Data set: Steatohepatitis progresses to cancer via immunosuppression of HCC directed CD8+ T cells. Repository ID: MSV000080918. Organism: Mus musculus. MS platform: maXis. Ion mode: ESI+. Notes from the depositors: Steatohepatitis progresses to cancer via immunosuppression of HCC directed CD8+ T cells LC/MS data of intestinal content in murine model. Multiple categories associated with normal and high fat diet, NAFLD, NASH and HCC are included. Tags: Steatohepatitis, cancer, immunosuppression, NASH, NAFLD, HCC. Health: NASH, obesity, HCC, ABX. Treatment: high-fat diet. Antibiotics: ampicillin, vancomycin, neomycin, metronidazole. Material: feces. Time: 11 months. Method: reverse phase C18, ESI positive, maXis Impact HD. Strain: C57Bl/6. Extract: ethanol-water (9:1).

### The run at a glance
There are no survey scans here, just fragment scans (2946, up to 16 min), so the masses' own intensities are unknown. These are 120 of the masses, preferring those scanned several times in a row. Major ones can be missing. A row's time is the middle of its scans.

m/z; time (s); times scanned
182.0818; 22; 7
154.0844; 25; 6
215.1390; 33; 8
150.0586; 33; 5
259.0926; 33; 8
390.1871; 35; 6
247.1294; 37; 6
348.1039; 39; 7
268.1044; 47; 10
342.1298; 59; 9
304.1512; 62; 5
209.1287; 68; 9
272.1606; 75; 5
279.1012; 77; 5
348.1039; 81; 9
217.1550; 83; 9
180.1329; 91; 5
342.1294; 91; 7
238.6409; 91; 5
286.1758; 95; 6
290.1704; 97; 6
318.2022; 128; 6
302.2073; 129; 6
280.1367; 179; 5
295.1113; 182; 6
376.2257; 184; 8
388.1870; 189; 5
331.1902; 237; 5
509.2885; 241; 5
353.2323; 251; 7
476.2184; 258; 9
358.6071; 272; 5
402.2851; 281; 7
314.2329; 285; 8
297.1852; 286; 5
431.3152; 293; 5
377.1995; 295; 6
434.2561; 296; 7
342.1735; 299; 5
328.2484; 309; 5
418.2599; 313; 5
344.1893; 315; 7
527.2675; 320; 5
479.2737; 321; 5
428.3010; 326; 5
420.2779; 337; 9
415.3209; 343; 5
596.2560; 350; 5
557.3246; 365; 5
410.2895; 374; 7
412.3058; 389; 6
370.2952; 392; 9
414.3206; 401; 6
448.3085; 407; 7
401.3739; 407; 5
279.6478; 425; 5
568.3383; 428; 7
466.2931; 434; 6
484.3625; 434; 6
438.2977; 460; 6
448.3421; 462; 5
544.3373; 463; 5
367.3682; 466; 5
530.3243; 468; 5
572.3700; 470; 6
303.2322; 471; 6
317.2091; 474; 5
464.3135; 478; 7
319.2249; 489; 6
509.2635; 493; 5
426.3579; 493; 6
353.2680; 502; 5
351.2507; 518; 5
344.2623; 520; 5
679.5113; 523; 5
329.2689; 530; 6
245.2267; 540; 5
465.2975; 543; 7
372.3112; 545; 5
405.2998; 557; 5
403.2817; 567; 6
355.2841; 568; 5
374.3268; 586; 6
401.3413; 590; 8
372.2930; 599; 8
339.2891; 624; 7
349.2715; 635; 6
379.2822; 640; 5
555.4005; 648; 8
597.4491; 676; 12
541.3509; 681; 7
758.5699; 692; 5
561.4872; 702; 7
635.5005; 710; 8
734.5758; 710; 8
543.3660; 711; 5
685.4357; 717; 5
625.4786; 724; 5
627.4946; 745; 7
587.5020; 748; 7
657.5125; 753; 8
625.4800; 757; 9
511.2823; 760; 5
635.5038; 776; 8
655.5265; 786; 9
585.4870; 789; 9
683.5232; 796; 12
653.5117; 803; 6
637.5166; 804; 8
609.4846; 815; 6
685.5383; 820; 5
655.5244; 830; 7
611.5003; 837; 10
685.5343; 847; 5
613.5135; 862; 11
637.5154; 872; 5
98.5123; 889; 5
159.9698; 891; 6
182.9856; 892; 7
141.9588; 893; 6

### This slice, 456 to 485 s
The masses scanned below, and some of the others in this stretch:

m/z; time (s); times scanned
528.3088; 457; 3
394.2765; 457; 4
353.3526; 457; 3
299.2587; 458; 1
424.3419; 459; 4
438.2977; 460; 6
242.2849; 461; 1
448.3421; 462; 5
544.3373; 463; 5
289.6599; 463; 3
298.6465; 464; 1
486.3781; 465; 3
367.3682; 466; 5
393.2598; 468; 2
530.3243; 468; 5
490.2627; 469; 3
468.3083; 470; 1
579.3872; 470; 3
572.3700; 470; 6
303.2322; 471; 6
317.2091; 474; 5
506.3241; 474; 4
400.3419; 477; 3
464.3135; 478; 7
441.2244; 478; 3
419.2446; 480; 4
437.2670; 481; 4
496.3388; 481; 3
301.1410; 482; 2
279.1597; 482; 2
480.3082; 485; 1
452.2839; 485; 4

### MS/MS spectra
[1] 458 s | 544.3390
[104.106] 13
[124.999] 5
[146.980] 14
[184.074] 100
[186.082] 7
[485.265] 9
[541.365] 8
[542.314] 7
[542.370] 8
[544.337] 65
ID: The ion is C26H52NNaO7P+. Likely class: Glycerophospholipids.
Assigned peaks:
- 544.337 C26H52NNaO7P+ precursor
- 485.265 C23H43NaO7P+ (C3H9N lost)
- 104.106 C5H14NO+

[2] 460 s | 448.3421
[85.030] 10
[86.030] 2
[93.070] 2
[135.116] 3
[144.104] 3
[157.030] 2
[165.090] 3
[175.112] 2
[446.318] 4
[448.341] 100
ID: Tentative composition C27H46NO4+.

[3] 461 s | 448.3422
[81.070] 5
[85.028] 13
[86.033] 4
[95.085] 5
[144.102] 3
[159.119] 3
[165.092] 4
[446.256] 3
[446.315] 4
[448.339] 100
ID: The ion is C27H46NO4+.

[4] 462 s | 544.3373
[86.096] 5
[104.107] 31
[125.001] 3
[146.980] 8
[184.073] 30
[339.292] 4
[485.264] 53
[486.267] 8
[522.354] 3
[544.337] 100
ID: Tentative: LPC 18:1 (C26H52NO7P, [M+Na]+). Belongs to lysophosphatidylcholine.
Assigned peaks:
- 544.337 C26H52NNaO7P+ precursor
- 485.264 C23H43NaO7P+ (C3H9N lost)
- 104.107 C5H14NO+
- 86.096 C5H12N+

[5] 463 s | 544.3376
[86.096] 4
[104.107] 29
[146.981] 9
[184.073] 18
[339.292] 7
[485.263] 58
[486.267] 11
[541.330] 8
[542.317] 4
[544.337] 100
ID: C26H52NO7P, [M+Na]+: LPC 18:1 or an isomer (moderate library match). (lysophosphatidylcholine).
Assigned peaks:
- 544.337 C26H52NNaO7P+ precursor
- 485.263 C23H43NaO7P+ (C3H9N lost)
- 339.292 C24H37N+•
- 146.981 C2H5NaO4P+
- 104.107 C5H14NO+
- 86.096 C5H12N+

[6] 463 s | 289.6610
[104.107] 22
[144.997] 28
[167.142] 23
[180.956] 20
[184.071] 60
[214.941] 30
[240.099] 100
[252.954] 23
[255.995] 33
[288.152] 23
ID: No annotation.

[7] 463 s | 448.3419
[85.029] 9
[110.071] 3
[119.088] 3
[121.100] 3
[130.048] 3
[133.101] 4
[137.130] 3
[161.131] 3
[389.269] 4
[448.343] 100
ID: The ion is C27H46NO4+.

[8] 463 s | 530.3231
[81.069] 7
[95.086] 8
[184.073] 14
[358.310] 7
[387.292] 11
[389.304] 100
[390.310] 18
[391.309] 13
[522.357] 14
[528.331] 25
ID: The ion is C27H49NO7P+. Likely class: Glycerophospholipids.
Assigned peaks:
- 389.304 C25H41O3+ (C2H8NO4P lost)
- 358.310 C24H40NO+ (C3H9O6P lost)
- 184.073 C5H15NO4P+
- 95.086 C7H11+

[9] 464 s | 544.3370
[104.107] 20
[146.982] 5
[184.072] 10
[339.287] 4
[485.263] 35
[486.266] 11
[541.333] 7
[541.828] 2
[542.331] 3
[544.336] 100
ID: Likely formula C26H52NO7P ([M+Na]+, ion C26H52NNaO7P+). Likely class: Glycerophospholipids.
Assigned peaks:
- 544.336 C26H52NNaO7P+ precursor
- 485.263 C23H43NaO7P+ (C3H9N lost)
- 146.982 C2H5NaO4P+
- 104.107 C5H14NO+

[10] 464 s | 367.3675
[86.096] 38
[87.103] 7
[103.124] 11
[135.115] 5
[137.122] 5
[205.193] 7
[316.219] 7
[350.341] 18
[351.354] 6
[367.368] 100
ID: Likely formula C23H46N2O ([M+H]+, ion C23H47N2O+).

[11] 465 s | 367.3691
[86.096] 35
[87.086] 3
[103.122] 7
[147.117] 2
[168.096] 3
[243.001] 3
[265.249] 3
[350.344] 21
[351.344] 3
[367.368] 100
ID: Likely formula C23H46N2O ([M+H]+, ion C23H47N2O+). Likely class: Fatty Acyls.
Assigned peaks:
- 367.368 C23H47N2O+ precursor
- 350.344 C23H44NO+ (NH3 lost)
- 147.117 C11H15+
- 86.096 C5H12N+

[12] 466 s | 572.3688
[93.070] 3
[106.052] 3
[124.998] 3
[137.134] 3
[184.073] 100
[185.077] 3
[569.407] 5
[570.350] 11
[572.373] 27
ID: Likely formula C30H54NO7P ([M+H]+, ion C30H55NO7P+). A better scan would help confirm this.
Assigned peaks:
- 572.373 C30H55NO7P+ precursor
- 184.073 C5H15NO4P+

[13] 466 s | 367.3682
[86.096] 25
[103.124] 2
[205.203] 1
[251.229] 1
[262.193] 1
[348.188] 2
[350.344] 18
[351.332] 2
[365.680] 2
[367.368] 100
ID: Likely the lipid FA 18:1 amide of cadaverine (C23H46N2O, [M+H]+).
Assigned peaks:
- 367.368 C23H47N2O+ precursor
- 350.344 C23H44NO+ (NH3 lost)
- 86.096 C5H12N+

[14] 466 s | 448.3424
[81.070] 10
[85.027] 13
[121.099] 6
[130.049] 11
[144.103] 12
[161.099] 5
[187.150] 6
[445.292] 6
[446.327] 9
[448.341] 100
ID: Tentative composition C27H46NO4+.

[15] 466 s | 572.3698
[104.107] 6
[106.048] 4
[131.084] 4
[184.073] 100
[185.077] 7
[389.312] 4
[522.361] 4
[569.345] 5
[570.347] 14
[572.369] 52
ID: Fragments are those of a lysophosphatidylcholine. Mass fits LPC 22:4, C30H54NO7P, as [M+H]+.
Assigned peaks:
- 572.369 C30H55NO7P+ precursor
- 184.073 C5H15NO4P+
- 104.107 C5H14NO+

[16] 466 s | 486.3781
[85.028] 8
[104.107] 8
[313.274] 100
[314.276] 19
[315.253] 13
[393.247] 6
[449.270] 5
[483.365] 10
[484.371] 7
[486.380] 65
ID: Small ions: 104.107 C5H14NO+, 85.028 C4H5O2+. Formula candidates: C27H52NO6+, score 0.47.

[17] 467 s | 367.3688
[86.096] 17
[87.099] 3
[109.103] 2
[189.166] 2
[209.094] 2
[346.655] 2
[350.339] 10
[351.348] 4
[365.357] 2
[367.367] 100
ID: Likely formula C23H46N2O ([M+H]+, ion C23H47N2O+). Likely class: Fatty Acyls.
Assigned peaks:
- 367.367 C23H47N2O+ precursor
- 86.096 C5H12N+

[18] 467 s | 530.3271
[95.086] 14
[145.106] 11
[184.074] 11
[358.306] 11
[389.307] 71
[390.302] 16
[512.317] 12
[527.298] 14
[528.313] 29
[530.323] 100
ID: Tentative composition C27H49NO7P+. A better scan would help confirm this.
Assigned peaks:
- 530.323 C27H49NO7P+ precursor
- 390.302 C24H40NO3+ (C3H9O4P lost)
- 389.307 C25H41O3+ (C2H8NO4P lost)
- 184.074 C5H15NO4P+
- 95.086 C7H11+

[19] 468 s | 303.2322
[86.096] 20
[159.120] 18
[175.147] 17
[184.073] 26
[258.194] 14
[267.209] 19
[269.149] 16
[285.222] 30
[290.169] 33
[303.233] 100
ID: Neutral losses: H2O to 285.222. Small ions: 86.096 C5H12N+.

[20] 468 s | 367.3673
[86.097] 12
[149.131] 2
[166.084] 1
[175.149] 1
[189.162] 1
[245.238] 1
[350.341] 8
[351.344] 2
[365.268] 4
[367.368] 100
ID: Likely formula C23H46N2O ([M+H]+, ion C23H47N2O+).
Assigned peaks:
- 367.368 C23H47N2O+ precursor
- 350.341 C23H44NO+ (NH3 lost)
- 175.149 C13H19+
- 86.097 C5H12N+

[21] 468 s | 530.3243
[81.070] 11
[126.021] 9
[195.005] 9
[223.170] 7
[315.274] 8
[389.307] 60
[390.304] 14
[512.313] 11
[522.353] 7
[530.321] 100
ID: Tentative composition C27H49NO7P+. Likely class: Glycerophospholipids.
Assigned peaks:
- 530.321 C27H49NO7P+ precursor
- 512.313 C27H47NO6P+ (H2O lost)
- 223.170 C14H23O2+
- 195.005 C5H8O6P+
- 81.070 C6H9+

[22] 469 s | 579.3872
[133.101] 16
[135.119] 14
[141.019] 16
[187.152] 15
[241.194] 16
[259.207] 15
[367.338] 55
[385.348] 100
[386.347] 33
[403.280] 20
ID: The ion is C33H55O8+. Likely class: Steroids and steroid derivatives.
Assigned peaks:
- 385.348 C27H45O+ (C6H10O7 lost)
- 367.338 C27H43+
- 241.194 C18H25+
- 141.019 C6H5O4+
- 133.101 C10H13+

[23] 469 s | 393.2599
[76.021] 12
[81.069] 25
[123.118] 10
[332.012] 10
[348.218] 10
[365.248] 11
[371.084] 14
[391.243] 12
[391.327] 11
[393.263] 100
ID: Small ions: 81.069 C6H9+.

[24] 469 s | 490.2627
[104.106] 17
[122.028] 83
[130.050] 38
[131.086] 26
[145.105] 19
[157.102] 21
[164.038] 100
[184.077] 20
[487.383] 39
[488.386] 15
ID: Tentative composition C27H40NO5S+.
Assigned peaks:
- 164.038 C5H10NO3S+
- 157.102 C12H13+
- 145.105 C8H17S+
- 131.086 C10H11+
- 130.050 C5H8NO3+

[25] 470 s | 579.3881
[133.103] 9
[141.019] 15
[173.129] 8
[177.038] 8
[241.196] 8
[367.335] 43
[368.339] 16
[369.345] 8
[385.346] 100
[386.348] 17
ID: Likely formula C33H54O8 ([M+H]+, ion C33H55O8+). Likely class: Steroids and steroid derivatives. A better scan would help confirm this.
Assigned peaks:
- 385.346 C27H45O+ (C6H10O7 lost)
- 367.335 C27H43+
- 241.196 C18H25+
- 141.019 C6H5O4+

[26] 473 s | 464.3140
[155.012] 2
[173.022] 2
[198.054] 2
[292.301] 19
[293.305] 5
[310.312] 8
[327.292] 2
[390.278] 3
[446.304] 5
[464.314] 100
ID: Likely formula C23H46NO6P ([M+H]+, ion C23H47NO6P+). Likely class: Glycerophospholipids.
Chance of each structure for C23H46NO6P [M+H]+:
- CCCCCC=CCC=CCCCCCCCCNCCOP(=O)(O)OCC(O)CO (in silico) 0.14
- other 0.86
Assigned peaks:
- 464.314 C23H47NO6P+ precursor
- 446.304 C23H45NO5P+ (H2O lost)
- 390.278 C20H41NO4P+ (C3H6O2 lost)
- 310.312 C20H40NO+ (C3H7O5P lost)
- 292.301 C20H38N+ (C3H9O6P lost)
- 198.054 C5H13NO5P+

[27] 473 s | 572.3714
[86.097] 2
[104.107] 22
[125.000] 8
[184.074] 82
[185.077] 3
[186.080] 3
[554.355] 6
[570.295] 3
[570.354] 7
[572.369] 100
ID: Fragments are those of a lysophosphatidylcholine. Mass fits LPC 22:4, C30H54NO7P, as [M+H]+. The chain is known only by its carbons and double bonds.
Assigned peaks:
- 572.369 C30H55NO7P+ precursor
- 184.074 C5H15NO4P+
- 125.000 C2H6O4P+
- 104.107 C5H14NO+

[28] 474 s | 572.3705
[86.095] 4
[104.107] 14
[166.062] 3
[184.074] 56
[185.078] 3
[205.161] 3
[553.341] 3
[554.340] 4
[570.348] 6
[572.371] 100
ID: lysophosphatidylcholine; LPC 22:4; C30H54NO7P; [M+H]+.
Assigned peaks:
- 572.371 C30H55NO7P+ precursor
- 184.074 C5H15NO4P+
- 166.062 C5H13NO3P+
- 104.107 C5H14NO+

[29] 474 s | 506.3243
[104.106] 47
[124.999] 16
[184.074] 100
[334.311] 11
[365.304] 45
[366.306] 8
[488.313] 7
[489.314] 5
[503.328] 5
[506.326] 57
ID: The ion is C25H49NO7P+. Likely class: Glycerophospholipids.
Assigned peaks:
- 506.326 C25H49NO7P+ precursor
- 488.313 C25H47NO6P+ (H2O lost)
- 365.304 C23H41O3+ (C2H8NO4P lost)
- 334.311 C22H40NO+ (C3H9O6P lost)
- 184.074 C5H15NO4P+
- 124.999 C2H6O4P+
- 104.106 C5H14NO+

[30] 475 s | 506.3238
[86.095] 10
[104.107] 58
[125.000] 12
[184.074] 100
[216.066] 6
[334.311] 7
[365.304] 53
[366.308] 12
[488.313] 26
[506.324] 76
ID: The ion is C25H49NO7P+. Likely class: Glycerophospholipids.
Assigned peaks:
- 506.324 C25H49NO7P+ precursor
- 488.313 C25H47NO6P+ (H2O lost)
- 365.304 C23H41O3+ (C2H8NO4P lost)
- 334.311 C22H40NO+ (C3H9O6P lost)
- 216.066 C12H10NO3+
- 184.074 C5H15NO4P+
- 125.000 C2H6O4P+
- 104.107 C5H14NO+

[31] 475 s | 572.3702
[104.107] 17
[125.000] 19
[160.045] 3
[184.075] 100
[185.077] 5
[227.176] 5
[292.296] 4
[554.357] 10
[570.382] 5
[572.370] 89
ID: Fragments are those of a lysophosphatidylcholine. Mass fits LPC 22:4, C30H54NO7P, as [M+H]+.
Assigned peaks:
- 572.370 C30H55NO7P+ precursor
- 554.357 C30H53NO6P+ (H2O lost)
- 125.000 C2H6O4P+
- 104.107 C5H14NO+

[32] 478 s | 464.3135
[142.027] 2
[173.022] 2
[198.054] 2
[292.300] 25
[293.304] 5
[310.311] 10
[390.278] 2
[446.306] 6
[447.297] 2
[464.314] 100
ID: Likely formula C23H46NO6P ([M+H]+, ion C23H47NO6P+). Likely class: Glycerophospholipids.
Chance of each structure for C23H46NO6P [M+H]+:
- CCCCCC=CCC=CCCCCCCCCNCCOP(=O)(O)OCC(O)CO (in silico) 0.14
- other 0.86
Assigned peaks:
- 464.314 C23H47NO6P+ precursor
- 390.278 C20H41NO4P+ (C3H6O2 lost)
- 310.311 C20H40NO+ (C3H7O5P lost)
- 292.300 C20H38N+ (C3H9O6P lost)
- 198.054 C5H13NO5P+
- 142.027 C2H9NO4P+

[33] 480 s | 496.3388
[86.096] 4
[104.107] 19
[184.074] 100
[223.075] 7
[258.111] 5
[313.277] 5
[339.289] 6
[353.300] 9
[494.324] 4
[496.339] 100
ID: Level 3: LPC 16:0 | C24H50NO7P | [M+H]+. The spectrum gives chain length, not branching or attachment site.
Assigned peaks:
- 496.339 C24H51NO7P+ precursor
- 339.289 C21H39O3+
- 258.111 C8H21NO6P+
- 184.074 C5H15NO4P+
- 104.107 C5H14NO+

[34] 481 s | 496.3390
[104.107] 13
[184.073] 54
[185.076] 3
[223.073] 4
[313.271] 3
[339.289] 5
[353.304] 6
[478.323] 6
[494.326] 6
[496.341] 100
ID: LPC 16:0, C24H50NO7P, [M+H]+; lysophosphatidylcholine by its class-specific fragments.
Assigned peaks:
- 496.341 C24H51NO7P+ precursor
- 353.304 C22H41O3+
- 339.289 C21H39O3+
- 223.073 C8H16O5P+
- 184.073 C5H15NO4P+
- 104.107 C5H14NO+

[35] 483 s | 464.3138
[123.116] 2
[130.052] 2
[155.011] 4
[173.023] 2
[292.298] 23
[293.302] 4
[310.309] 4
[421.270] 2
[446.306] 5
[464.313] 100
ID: Likely formula C23H46NO6P ([M+H]+, ion C23H47NO6P+). Likely class: Glycerophospholipids.
Chance of each structure for C23H46NO6P [M+H]+:
- CCCCCC=CCC=CCCCCCCCCNCCOP(=O)(O)OCC(O)CO (in silico) 0.14
- other 0.86
Assigned peaks:
- 464.313 C23H47NO6P+ precursor
- 421.270 C21H42O6P+ (C2H5N lost)
- 310.309 C20H40NO+ (C3H7O5P lost)
- 292.298 C20H38N+ (C3H9O6P lost)
- 123.116 C9H15+

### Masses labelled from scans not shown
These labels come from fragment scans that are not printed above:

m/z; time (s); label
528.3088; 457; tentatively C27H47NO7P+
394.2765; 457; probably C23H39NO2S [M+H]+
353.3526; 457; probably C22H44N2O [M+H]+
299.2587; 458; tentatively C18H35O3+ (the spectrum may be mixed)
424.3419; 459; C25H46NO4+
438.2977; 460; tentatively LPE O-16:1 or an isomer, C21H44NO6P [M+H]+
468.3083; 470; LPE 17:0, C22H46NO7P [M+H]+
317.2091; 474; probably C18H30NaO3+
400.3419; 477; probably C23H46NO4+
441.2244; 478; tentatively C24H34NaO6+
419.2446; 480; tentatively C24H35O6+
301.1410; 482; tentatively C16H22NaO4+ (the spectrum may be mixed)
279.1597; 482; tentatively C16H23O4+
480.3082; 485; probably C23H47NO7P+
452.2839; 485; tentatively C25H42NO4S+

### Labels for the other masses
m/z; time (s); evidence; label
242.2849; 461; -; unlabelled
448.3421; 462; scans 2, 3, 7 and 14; tentatively C27H46NO4+
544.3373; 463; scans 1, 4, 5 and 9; tentatively LPC 18:1 or an isomer, C26H52NO7P [M+Na]+
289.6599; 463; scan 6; unlabelled
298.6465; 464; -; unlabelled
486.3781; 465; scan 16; unlabelled
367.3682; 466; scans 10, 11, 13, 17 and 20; likely FA 18:1 amide of cadaverine, C23H46N2O [M+H]+
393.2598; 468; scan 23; unlabelled
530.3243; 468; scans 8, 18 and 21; C27H49NO7P+
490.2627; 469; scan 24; tentatively C27H40NO5S+
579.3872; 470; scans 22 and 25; probably C33H54O8 [M+H]+
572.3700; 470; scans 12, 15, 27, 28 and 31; LPC 22:4, C30H54NO7P [M+H]+
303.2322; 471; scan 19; unlabelled
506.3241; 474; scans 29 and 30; C25H49NO7P+
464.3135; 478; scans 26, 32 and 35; probably C23H46NO6P [M+H]+
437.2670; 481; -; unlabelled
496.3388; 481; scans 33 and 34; LPC 16:0, C24H50NO7P [M+H]+